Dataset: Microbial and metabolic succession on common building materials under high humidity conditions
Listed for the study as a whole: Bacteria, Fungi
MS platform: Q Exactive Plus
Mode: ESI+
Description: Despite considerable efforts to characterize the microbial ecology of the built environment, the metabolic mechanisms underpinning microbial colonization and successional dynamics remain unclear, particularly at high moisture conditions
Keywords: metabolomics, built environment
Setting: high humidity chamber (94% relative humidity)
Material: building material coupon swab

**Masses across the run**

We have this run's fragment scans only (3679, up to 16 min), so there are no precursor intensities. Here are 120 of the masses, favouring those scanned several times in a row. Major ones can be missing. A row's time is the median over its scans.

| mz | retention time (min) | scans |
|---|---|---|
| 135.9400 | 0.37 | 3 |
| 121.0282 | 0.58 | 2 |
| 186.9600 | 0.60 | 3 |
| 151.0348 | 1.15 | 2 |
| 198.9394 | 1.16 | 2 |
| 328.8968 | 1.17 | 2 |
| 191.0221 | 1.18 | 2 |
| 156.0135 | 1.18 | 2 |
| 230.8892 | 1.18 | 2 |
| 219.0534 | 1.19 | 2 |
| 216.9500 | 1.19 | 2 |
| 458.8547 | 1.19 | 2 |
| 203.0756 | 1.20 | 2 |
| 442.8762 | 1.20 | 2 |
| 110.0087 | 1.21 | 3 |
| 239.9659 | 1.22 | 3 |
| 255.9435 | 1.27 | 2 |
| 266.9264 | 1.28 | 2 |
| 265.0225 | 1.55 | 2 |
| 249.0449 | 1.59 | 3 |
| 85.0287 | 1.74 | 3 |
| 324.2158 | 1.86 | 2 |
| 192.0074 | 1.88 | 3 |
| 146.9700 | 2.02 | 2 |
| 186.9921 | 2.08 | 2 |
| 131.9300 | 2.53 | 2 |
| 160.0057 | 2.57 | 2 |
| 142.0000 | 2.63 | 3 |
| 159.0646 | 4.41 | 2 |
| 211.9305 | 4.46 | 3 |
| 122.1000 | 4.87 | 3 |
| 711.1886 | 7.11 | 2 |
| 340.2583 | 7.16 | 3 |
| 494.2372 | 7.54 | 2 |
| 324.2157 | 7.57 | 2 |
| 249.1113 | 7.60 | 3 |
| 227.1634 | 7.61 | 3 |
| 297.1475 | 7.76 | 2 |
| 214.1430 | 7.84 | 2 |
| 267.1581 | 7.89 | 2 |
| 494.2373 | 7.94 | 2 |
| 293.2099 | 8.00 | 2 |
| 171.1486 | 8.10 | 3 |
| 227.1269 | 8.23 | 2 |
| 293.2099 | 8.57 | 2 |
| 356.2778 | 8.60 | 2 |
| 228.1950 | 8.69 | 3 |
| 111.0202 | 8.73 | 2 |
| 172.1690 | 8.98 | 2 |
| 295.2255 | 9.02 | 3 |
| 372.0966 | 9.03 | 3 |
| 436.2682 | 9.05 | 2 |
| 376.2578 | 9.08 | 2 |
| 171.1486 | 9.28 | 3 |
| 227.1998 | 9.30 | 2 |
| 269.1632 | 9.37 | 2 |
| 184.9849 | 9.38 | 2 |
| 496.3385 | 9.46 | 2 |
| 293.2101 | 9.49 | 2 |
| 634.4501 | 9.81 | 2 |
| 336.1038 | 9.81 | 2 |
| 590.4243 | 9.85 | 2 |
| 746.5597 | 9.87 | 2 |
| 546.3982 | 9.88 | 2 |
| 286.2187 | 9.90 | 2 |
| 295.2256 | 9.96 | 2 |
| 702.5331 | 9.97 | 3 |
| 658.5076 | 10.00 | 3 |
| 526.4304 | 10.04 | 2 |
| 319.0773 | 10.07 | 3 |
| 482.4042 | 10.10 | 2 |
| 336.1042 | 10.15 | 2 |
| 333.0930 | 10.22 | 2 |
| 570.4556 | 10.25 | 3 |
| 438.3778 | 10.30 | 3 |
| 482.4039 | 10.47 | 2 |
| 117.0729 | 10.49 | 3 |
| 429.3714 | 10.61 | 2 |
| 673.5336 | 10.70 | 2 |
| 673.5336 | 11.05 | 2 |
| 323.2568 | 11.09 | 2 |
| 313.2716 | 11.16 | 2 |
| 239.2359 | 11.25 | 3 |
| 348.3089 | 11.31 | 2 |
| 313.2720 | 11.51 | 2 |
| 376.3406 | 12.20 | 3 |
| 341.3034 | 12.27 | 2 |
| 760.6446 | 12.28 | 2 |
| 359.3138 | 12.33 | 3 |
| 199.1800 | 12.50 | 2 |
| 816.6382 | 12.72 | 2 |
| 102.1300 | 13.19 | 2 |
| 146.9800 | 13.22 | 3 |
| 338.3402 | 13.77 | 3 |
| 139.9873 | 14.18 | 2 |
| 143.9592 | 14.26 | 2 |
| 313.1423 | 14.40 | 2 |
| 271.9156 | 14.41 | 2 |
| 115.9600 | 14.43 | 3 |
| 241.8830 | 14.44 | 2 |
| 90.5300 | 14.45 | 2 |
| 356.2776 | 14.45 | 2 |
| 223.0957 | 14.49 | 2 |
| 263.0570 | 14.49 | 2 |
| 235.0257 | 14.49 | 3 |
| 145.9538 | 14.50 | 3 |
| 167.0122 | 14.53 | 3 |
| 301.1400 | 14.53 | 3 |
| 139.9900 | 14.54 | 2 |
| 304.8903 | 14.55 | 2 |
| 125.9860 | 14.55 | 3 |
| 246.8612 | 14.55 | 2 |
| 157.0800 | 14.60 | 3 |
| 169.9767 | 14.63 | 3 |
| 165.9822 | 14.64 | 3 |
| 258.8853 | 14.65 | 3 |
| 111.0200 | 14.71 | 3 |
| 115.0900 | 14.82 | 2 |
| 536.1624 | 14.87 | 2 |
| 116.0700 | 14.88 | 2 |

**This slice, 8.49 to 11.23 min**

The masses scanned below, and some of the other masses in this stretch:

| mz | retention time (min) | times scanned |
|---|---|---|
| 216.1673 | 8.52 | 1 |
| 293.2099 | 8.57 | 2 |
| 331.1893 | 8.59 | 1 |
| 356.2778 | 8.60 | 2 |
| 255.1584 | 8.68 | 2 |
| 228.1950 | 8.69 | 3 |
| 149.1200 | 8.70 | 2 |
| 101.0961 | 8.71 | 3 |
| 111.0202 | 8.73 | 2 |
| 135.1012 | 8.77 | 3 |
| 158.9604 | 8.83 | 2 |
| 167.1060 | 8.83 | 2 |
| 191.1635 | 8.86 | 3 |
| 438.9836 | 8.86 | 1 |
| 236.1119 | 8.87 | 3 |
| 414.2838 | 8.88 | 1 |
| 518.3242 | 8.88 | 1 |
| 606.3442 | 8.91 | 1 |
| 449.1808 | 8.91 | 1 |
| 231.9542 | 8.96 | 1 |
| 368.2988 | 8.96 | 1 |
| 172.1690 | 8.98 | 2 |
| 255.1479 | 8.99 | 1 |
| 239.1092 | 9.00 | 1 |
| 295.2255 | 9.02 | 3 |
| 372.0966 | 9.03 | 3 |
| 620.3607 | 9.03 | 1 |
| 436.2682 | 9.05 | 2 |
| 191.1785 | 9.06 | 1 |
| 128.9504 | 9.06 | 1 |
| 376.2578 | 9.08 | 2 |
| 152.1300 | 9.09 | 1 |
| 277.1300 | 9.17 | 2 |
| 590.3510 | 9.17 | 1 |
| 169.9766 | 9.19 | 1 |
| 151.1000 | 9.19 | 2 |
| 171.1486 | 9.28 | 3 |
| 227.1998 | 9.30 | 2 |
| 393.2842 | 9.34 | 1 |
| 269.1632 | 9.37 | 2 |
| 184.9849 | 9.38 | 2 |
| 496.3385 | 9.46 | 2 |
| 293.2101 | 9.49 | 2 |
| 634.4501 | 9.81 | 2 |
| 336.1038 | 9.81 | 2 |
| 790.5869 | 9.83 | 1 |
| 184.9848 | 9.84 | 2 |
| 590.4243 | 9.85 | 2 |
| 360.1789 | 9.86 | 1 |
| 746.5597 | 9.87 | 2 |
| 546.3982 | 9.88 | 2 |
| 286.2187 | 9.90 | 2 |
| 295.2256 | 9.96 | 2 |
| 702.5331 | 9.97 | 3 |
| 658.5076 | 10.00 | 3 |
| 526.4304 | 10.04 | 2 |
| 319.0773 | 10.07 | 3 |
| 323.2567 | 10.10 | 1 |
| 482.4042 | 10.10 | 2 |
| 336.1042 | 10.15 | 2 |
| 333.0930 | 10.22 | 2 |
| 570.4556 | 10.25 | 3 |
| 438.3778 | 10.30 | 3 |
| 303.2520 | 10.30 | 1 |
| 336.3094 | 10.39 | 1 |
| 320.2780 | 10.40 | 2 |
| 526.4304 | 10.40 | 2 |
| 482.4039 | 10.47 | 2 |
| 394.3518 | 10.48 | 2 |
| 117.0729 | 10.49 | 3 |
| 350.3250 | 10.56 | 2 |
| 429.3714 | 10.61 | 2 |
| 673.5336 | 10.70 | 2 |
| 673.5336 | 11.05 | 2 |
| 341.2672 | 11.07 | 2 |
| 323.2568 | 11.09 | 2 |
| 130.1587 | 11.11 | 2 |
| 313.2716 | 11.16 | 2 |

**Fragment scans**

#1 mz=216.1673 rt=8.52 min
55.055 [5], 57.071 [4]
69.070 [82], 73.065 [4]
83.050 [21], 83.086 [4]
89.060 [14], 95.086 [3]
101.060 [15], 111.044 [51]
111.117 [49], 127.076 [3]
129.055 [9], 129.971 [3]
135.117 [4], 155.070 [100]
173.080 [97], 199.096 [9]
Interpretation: Unassigned.

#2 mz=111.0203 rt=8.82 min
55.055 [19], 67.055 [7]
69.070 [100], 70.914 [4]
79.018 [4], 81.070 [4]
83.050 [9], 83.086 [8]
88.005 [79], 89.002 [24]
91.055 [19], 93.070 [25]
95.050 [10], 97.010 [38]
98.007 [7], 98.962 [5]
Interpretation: Unassigned.

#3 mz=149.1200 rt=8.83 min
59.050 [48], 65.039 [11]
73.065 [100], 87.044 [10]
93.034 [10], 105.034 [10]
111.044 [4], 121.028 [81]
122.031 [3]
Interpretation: No annotation.

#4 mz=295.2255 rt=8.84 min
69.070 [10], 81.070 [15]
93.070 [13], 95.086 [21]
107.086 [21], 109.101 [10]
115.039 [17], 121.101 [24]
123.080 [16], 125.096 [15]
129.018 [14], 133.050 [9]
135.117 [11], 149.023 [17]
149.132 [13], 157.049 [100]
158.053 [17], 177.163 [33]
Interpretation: Ion C18H31O3+, likely [M+H]+ of C18H30O3; structure open. Confidence 0.80.
Peak formulas, by exact mass: 69.070 C5H9+ | 81.070 C6H9+ | 93.070 C7H9+ | 95.086 C7H11+ | 107.086 C8H11+ (C10H20O3 lost) | 109.101 C8H13+ (C10H18O3 lost) | 115.039 C5H7O3+ (C13H24 lost) | 121.101 C9H13+ (C9H18O3 lost) | 123.080 C8H11O+ (C10H20O2 lost) | 125.096 C8H13O+ (C10H18O2 lost) | 135.117 C10H15+ (C8H16O3 lost) | 149.132 C11H17+ (C7H14O3 lost) | 177.163 C13H21+ (C5H10O3 lost)

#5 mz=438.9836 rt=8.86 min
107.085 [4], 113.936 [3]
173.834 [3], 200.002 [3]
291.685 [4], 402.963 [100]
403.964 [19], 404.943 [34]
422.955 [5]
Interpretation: Likely inorganic or metal-containing ion. Confidence 0.80.

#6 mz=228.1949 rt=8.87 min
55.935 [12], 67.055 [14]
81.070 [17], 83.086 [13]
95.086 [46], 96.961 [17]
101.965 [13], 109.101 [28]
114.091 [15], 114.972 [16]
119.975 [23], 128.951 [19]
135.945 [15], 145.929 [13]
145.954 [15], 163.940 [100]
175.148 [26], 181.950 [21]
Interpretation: Ion formula C13H26NO2+; adduct and structure open. Some main peaks are unassigned, so the spectrum may be mixed.

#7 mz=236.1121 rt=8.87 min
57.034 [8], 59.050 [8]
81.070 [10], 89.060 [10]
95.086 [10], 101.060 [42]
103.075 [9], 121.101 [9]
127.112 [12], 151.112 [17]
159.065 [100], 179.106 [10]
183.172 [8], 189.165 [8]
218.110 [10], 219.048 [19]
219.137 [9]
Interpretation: [M+NH4]+ of C9H14O6, probably triacetin, CC(=O)OCC(COC(C)=O)OC(C)=O. Confidence 0.70. Class: Carboxylic acids and derivatives.
Structure candidates for C9H14O6 [M+NH4]+, most likely first: 70% triacetin, CC(=O)OCC(COC(C)=O)OC(C)=O | 6% 1,1-diacetyloxypropan-2-yl acetate, CC(=O)OC(C)C(OC(C)=O)OC(C)=O | 24% not listed
Peak formulas, by exact mass: 57.034 C3H5O+ (C6H13NO5 lost) | 59.050 C3H7O+ (C6H11NO5 lost) | 81.070 C6H9+ (C3H9NO6 lost) | 89.060 C4H9O2+ (C5H9NO4 lost) | 95.086 C7H11+ (C2H7NO6 lost) | 101.060 C5H9O2+ (C4H9NO4 lost) | 103.075 C5H11O2+ (C4H7NO4 lost) | 127.112 C8H15O+ (CH3NO5 lost) | 159.065 C7H11O4+ (C2H7NO2 lost)

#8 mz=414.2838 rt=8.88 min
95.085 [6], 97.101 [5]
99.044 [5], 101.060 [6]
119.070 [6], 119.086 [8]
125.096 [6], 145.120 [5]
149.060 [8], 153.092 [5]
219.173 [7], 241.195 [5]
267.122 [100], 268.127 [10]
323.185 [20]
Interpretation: Ion formula C22H40NO6+; adduct and structure open. Some main peaks are unassigned, so the spectrum may be mixed.

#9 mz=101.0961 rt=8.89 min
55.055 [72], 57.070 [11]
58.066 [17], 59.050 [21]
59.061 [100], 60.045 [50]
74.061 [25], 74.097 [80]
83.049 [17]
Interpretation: Ion C6H13O+, likely [M+H]+ of C6H12O; structure open.

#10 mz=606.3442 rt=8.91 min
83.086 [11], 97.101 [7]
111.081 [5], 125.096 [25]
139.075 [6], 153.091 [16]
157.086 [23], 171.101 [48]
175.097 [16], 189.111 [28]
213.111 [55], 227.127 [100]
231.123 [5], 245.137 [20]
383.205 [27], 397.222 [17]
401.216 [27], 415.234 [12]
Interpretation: Tentative composition C29H52NO12+.
Peak formulas, by exact mass: 83.086 C6H11+ | 97.101 C7H13+ | 111.081 C7H11O+ | 125.096 C8H13O+ | 139.075 C8H11O2+ | 153.091 C9H13O2+ | 157.086 C8H13O3+ | 171.101 C9H15O3+ | 175.097 C8H15O4+ | 189.111 C9H17O4+ | 213.111 C11H17O4+ | 227.127 C12H19O4+ | 231.123 C11H19O5+ | 245.137 C12H21O5+ | 383.205 C20H31O7+ | 397.222 C21H33O7+ | 401.216 C20H33O8+ | 415.234 C21H35O8+ (C8H17NO4 lost)

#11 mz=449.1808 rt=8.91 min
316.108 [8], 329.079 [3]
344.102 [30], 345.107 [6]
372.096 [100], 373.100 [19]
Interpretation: Tentative composition C27H26N2NaO3+. Another ion of the same compound would help confirm this.

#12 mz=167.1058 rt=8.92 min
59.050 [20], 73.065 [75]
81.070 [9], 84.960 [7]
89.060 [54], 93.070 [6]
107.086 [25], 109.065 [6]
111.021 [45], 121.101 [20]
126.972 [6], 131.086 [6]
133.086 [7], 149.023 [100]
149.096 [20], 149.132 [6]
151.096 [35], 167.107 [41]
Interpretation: Ion formula C10H15O2+; adduct and structure open. Confidence 1.00.
Peak formulas, by exact mass: 59.050 C3H7O+ (C7H8O lost) | 73.065 C4H9O+ (C6H6O lost) | 81.070 C6H9+ (C4H6O2 lost) | 93.070 C7H9+ (C3H6O2 lost) | 107.086 C8H11+ (C2H4O2 lost) | 109.065 C7H9O+ (C3H6O lost) | 121.101 C9H13+ (CH2O2 lost) | 131.086 C10H11+ (2 H2O lost) | 149.096 C10H13O+ (H2O lost) | 167.107 C10H15O2+ (precursor)

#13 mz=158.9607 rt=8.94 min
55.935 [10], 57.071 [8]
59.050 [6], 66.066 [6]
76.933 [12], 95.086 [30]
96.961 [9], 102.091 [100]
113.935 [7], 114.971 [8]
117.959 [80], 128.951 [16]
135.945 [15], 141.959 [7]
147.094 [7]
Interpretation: Likely inorganic or metal-containing ion. Confidence 0.80.

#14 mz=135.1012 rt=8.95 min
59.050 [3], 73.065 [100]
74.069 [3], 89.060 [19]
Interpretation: [M+H]+ of C6H14O3, probably 2-(2-Ethoxyethoxy)ethanol, CCOCCOCCO. Confidence 0.80. Class: Organooxygen compounds.
Structure candidates for C6H14O3 [M+H]+, most likely first: 80% 2-(2-Ethoxyethoxy)ethanol, CCOCCOCCO | 20% not listed
Peak formulas, by exact mass: 73.065 C4H9O+ (piece *CCOCC) | 89.060 C4H9O2+ (C2H6O lost)

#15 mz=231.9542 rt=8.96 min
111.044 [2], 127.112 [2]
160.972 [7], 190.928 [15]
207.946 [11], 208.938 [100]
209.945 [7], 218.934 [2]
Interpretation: Likely inorganic or metal-containing ion. Confidence 0.80.

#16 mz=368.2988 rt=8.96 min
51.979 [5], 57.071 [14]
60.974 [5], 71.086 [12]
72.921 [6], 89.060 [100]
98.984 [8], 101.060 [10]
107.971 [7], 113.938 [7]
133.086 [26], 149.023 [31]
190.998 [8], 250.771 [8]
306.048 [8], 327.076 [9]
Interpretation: Tentative composition C18H42NO6+. Confidence 0.71.
Structure candidates for C18H38O6 [M+NH4]+, most likely first: 27% 3,6,9,12,15-Pentaoxatricosan-1-ol, CCCCCCCCOCCOCCOCCOCCOCCO | 3% CCCCCCC(C)OCCOCCOCCOCCOCCO | 70% not listed
Peak formulas, by exact mass: 57.071 C4H9+ | 71.086 C5H11+ | 89.060 C4H9O2+ | 101.060 C5H9O2+ | 133.086 C6H13O3+

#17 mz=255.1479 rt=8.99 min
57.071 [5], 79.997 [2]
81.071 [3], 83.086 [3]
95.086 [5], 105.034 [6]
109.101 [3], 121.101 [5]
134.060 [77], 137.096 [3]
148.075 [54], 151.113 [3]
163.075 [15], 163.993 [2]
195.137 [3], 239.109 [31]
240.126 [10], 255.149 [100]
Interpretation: Tentative composition C16H19N2O+. Confidence 0.69.
Structure candidates for C16H18N2O [M+H]+, most likely first: 48% N,N-dimethyl-4-[4-(methylamino)benzoyl]aniline, CNc1ccc(C(=O)c2ccc(N(C)C)cc2)cc1 | 52% not listed
Peak formulas, by exact mass: 57.071 C4H9+ (C12H10N2O lost) | 95.086 C7H11+ (C9H8N2O lost) | 105.034 C7H5O+ (C9H14N2 lost) | 121.101 C9H13+ (C7H6N2O lost) | 134.060 C8H8NO+ (C8H11N lost) | 148.075 C9H10NO+ (C7H9N lost) | 240.126 C15H16N2O+• | 255.149 C16H19N2O+ (precursor)

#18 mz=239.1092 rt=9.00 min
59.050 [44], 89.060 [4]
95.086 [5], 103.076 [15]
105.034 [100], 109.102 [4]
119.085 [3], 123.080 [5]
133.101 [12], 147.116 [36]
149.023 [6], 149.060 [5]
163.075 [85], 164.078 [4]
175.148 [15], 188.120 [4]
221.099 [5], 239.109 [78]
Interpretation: Tentative composition C13H19O2S+. Confidence 0.83.
Peak formulas, by exact mass: 59.050 C3H7O+ (C10H12OS lost) | 95.086 C7H11+ (C6H8O2S lost) | 103.076 C5H11O2+ (C8H8S lost) | 105.034 C7H5O+ (C6H14OS lost) | 109.102 C8H13+ (C5H6O2S lost) | 123.080 C8H11O+ (C5H8OS lost) | 133.101 C10H13+ (C3H6O2S lost) | 147.116 C11H15+ (C2H4O2S lost) | 149.060 C9H9O2+ (C4H10S lost) | 163.075 C10H11O2+ (C3H8S lost) | 175.148 C13H19+ (O2S lost) | 221.099 C13H17OS+ (H2O lost) | 239.109 C13H19O2S+ (precursor)

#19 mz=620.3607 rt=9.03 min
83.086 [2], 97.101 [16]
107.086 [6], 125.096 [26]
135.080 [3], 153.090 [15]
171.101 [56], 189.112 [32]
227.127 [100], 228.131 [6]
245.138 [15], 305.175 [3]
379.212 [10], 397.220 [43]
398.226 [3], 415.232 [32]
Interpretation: Tentative composition C30H54NO12+.
Peak formulas, by exact mass: 97.101 C7H13+ | 107.086 C8H11+ | 125.096 C8H13O+ | 153.090 C9H13O2+ | 171.101 C9H15O3+ | 189.112 C9H17O4+ | 227.127 C12H19O4+ | 245.138 C12H21O5+ | 397.220 C21H33O7+ | 415.232 C21H35O8+

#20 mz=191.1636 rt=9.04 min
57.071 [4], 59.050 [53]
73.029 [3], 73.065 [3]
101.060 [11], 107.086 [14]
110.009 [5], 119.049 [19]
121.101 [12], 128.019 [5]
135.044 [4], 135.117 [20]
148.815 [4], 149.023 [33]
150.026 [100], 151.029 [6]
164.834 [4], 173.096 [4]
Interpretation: Tentative composition C10H23O3+. Some main peaks are unassigned, so the spectrum may be mixed.

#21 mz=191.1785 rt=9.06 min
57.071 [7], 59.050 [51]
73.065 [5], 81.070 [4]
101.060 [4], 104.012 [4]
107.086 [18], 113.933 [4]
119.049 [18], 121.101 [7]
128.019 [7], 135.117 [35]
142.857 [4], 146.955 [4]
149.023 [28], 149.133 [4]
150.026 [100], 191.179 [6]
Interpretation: Tentative composition C14H23+. A better scan would help confirm this. Some main peaks are unassigned, so the spectrum may be mixed.

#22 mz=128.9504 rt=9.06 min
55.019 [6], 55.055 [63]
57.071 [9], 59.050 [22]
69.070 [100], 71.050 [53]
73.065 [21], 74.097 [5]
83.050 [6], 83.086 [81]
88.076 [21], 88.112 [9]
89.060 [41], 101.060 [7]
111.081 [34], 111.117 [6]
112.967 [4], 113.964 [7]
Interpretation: Unassigned.

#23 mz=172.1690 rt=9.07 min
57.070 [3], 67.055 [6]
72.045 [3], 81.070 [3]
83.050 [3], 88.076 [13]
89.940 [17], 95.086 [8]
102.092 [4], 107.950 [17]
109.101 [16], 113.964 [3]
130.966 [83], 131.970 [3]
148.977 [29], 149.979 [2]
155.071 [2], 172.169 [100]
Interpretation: Ion C10H22NO+, likely [M+H]+ of C10H21NO; structure open. Some main peaks are unassigned, so the spectrum may be mixed.

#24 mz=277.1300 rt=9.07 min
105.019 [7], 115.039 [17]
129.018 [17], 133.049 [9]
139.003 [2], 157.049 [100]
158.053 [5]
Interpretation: Ion C16H18N2NaO+, likely [M+Na]+ of C16H18N2O; structure open. Another ion of the same compound would help confirm this. Confidence 0.78.
Peak formulas, by exact mass: 115.039 C6H6NNa+• | 129.018 C6H4NNaO+• | 157.049 C8H8NNaO+•

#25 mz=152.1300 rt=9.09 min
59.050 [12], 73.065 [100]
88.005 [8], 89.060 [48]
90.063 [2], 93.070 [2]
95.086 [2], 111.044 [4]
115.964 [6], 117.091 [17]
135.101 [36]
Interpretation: No annotation.

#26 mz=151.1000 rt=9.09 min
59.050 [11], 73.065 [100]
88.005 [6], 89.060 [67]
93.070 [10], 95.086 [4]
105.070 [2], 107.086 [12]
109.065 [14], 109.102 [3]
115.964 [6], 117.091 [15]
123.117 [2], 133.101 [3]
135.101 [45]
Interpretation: Fragments with one fitting formula: 109.065 C7H9O+, 107.086 C8H11+, 93.070 C7H9+.

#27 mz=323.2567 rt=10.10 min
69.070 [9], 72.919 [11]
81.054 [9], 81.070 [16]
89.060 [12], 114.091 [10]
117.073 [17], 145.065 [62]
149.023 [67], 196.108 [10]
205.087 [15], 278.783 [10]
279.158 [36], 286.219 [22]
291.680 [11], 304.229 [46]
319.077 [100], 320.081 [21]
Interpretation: Ion formula C20H35O3+; adduct and structure open. A better scan would help confirm this. Some main peaks are unassigned, so the spectrum may be mixed.

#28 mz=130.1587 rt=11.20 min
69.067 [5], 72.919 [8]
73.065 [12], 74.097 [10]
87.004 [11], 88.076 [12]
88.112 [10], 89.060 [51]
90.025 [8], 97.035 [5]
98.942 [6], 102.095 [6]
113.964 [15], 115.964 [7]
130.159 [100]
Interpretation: Ion formula C8H20N+; adduct and structure open.

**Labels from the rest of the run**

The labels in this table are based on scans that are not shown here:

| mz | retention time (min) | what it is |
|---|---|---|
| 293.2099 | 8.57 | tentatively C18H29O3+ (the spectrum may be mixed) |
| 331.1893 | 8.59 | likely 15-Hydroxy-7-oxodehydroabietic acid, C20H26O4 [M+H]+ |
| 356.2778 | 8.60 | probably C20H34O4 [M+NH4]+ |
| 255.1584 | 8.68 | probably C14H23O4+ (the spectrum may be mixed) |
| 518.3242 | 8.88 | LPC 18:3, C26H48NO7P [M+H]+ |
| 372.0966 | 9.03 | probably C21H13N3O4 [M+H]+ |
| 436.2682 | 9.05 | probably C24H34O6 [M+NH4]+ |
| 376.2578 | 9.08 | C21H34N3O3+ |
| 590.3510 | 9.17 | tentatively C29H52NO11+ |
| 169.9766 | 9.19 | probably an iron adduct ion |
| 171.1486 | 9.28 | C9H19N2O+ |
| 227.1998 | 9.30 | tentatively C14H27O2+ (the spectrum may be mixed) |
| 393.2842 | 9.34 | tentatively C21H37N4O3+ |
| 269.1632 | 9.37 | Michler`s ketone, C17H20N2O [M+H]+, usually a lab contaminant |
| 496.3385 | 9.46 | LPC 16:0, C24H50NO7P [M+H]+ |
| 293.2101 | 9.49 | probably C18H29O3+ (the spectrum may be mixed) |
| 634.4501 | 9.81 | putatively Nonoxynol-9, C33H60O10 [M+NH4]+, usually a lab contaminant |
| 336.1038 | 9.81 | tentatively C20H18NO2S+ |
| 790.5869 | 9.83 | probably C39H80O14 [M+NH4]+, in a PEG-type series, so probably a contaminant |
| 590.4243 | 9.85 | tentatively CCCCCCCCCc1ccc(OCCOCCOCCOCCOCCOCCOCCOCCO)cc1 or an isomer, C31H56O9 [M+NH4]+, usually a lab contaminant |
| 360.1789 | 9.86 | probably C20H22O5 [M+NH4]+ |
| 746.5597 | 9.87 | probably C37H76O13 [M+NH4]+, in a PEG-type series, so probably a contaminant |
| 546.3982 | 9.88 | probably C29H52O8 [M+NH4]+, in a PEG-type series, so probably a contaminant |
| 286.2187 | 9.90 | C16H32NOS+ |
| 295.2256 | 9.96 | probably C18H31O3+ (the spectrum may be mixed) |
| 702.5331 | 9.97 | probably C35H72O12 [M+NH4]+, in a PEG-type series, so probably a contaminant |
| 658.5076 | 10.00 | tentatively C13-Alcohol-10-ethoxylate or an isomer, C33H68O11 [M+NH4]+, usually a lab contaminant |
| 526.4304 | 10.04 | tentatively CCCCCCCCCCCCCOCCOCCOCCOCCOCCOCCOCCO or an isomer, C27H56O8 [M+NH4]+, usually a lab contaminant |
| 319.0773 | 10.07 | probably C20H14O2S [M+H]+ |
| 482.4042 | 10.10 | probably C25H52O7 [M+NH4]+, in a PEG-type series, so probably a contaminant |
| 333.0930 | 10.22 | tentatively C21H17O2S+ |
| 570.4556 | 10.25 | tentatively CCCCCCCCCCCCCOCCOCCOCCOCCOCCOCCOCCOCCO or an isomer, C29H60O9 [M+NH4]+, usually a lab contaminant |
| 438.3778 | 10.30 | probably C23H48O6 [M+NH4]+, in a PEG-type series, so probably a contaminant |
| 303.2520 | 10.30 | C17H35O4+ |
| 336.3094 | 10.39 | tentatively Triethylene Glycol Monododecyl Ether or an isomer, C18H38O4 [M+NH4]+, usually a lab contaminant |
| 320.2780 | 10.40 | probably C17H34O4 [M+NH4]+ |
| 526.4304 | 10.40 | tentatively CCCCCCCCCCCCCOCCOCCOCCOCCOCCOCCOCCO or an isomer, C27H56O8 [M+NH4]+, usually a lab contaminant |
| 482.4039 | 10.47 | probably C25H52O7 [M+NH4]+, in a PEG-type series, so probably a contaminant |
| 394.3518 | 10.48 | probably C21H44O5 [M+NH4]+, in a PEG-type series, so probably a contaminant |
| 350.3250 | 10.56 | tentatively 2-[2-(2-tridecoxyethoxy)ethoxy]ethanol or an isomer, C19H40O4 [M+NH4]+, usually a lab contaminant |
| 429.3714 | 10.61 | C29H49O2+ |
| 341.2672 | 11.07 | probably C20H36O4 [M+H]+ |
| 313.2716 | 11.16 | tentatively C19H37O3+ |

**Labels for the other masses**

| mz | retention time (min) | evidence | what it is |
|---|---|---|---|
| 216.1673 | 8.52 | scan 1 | not assigned |
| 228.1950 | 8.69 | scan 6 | probably C13H26NO2+ (the spectrum may be mixed) |
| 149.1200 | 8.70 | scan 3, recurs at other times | not assigned (perhaps background, or a peak's tail) |
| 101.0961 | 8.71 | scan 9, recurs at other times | probably C6H12O [M+H]+ (perhaps background, or a peak's tail) |
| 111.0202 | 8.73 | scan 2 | not assigned |
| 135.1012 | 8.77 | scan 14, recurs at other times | likely 2-(2-Ethoxyethoxy)ethanol, C6H14O3 [M+H]+, usually a lab contaminant (perhaps background, or a peak's tail) |
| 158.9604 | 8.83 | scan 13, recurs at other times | probably an inorganic or metal-containing ion (perhaps background, or a peak's tail) |
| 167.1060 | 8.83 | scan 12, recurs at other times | C10H15O2+ (perhaps background, or a peak's tail) |
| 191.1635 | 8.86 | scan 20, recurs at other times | tentatively C10H23O3+ (the spectrum may be mixed) (perhaps background, or a peak's tail) |
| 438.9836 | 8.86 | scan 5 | probably an inorganic or metal-containing ion |
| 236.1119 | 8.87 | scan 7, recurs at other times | likely triacetin, C9H14O6 [M+NH4]+ (perhaps background, or a peak's tail) |
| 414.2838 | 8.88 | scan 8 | probably C22H40NO6+ (the spectrum may be mixed) |
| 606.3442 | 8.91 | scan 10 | tentatively C29H52NO12+ |
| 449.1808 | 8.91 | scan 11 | tentatively C27H26N2NaO3+ |
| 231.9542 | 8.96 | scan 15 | probably an inorganic or metal-containing ion |
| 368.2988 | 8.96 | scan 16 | tentatively C18H42NO6+ |
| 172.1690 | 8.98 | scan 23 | probably C10H21NO [M+H]+ (the spectrum may be mixed) |
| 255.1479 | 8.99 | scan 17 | tentatively C16H19N2O+ |
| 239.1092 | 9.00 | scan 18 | tentatively C13H19O2S+ |
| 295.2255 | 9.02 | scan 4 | probably C18H30O3 [M+H]+ |
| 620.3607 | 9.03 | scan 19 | tentatively C30H54NO12+ |
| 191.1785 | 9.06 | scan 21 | tentatively C14H23+ (the spectrum may be mixed) |
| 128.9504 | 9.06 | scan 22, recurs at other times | not assigned (perhaps background, or a peak's tail) |
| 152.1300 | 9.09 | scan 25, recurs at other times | not assigned (perhaps background, or a peak's tail) |
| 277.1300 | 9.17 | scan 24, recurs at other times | probably C16H18N2O [M+Na]+ (perhaps background, or a peak's tail) |
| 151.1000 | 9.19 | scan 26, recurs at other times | not assigned (perhaps background, or a peak's tail) |
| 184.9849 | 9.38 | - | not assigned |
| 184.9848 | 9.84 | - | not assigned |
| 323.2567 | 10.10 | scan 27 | probably C20H35O3+ (the spectrum may be mixed) |
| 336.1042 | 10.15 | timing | probably [M+NH4]+ of the molecule that gives 319.0773 (C20H14O2S) |
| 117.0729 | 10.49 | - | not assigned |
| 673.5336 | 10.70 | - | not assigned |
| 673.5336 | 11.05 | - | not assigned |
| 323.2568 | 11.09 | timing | probably [M+H-H2O]+ of the molecule that gives 341.2672 (C20H36O4) |
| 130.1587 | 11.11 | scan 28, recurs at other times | probably C8H20N+ (perhaps background, or a peak's tail) |

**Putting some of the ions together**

- At 10.07 min, 2 masses probably come from one molecule, C20H14O2S: 319.0773 [M+H]+ and 336.1042 [M+NH4]+.
- At 11.07 min, 2 masses probably come from one molecule, C20H36O4: 341.2672 [M+H]+ and 323.2568 [M+H-H2O]+.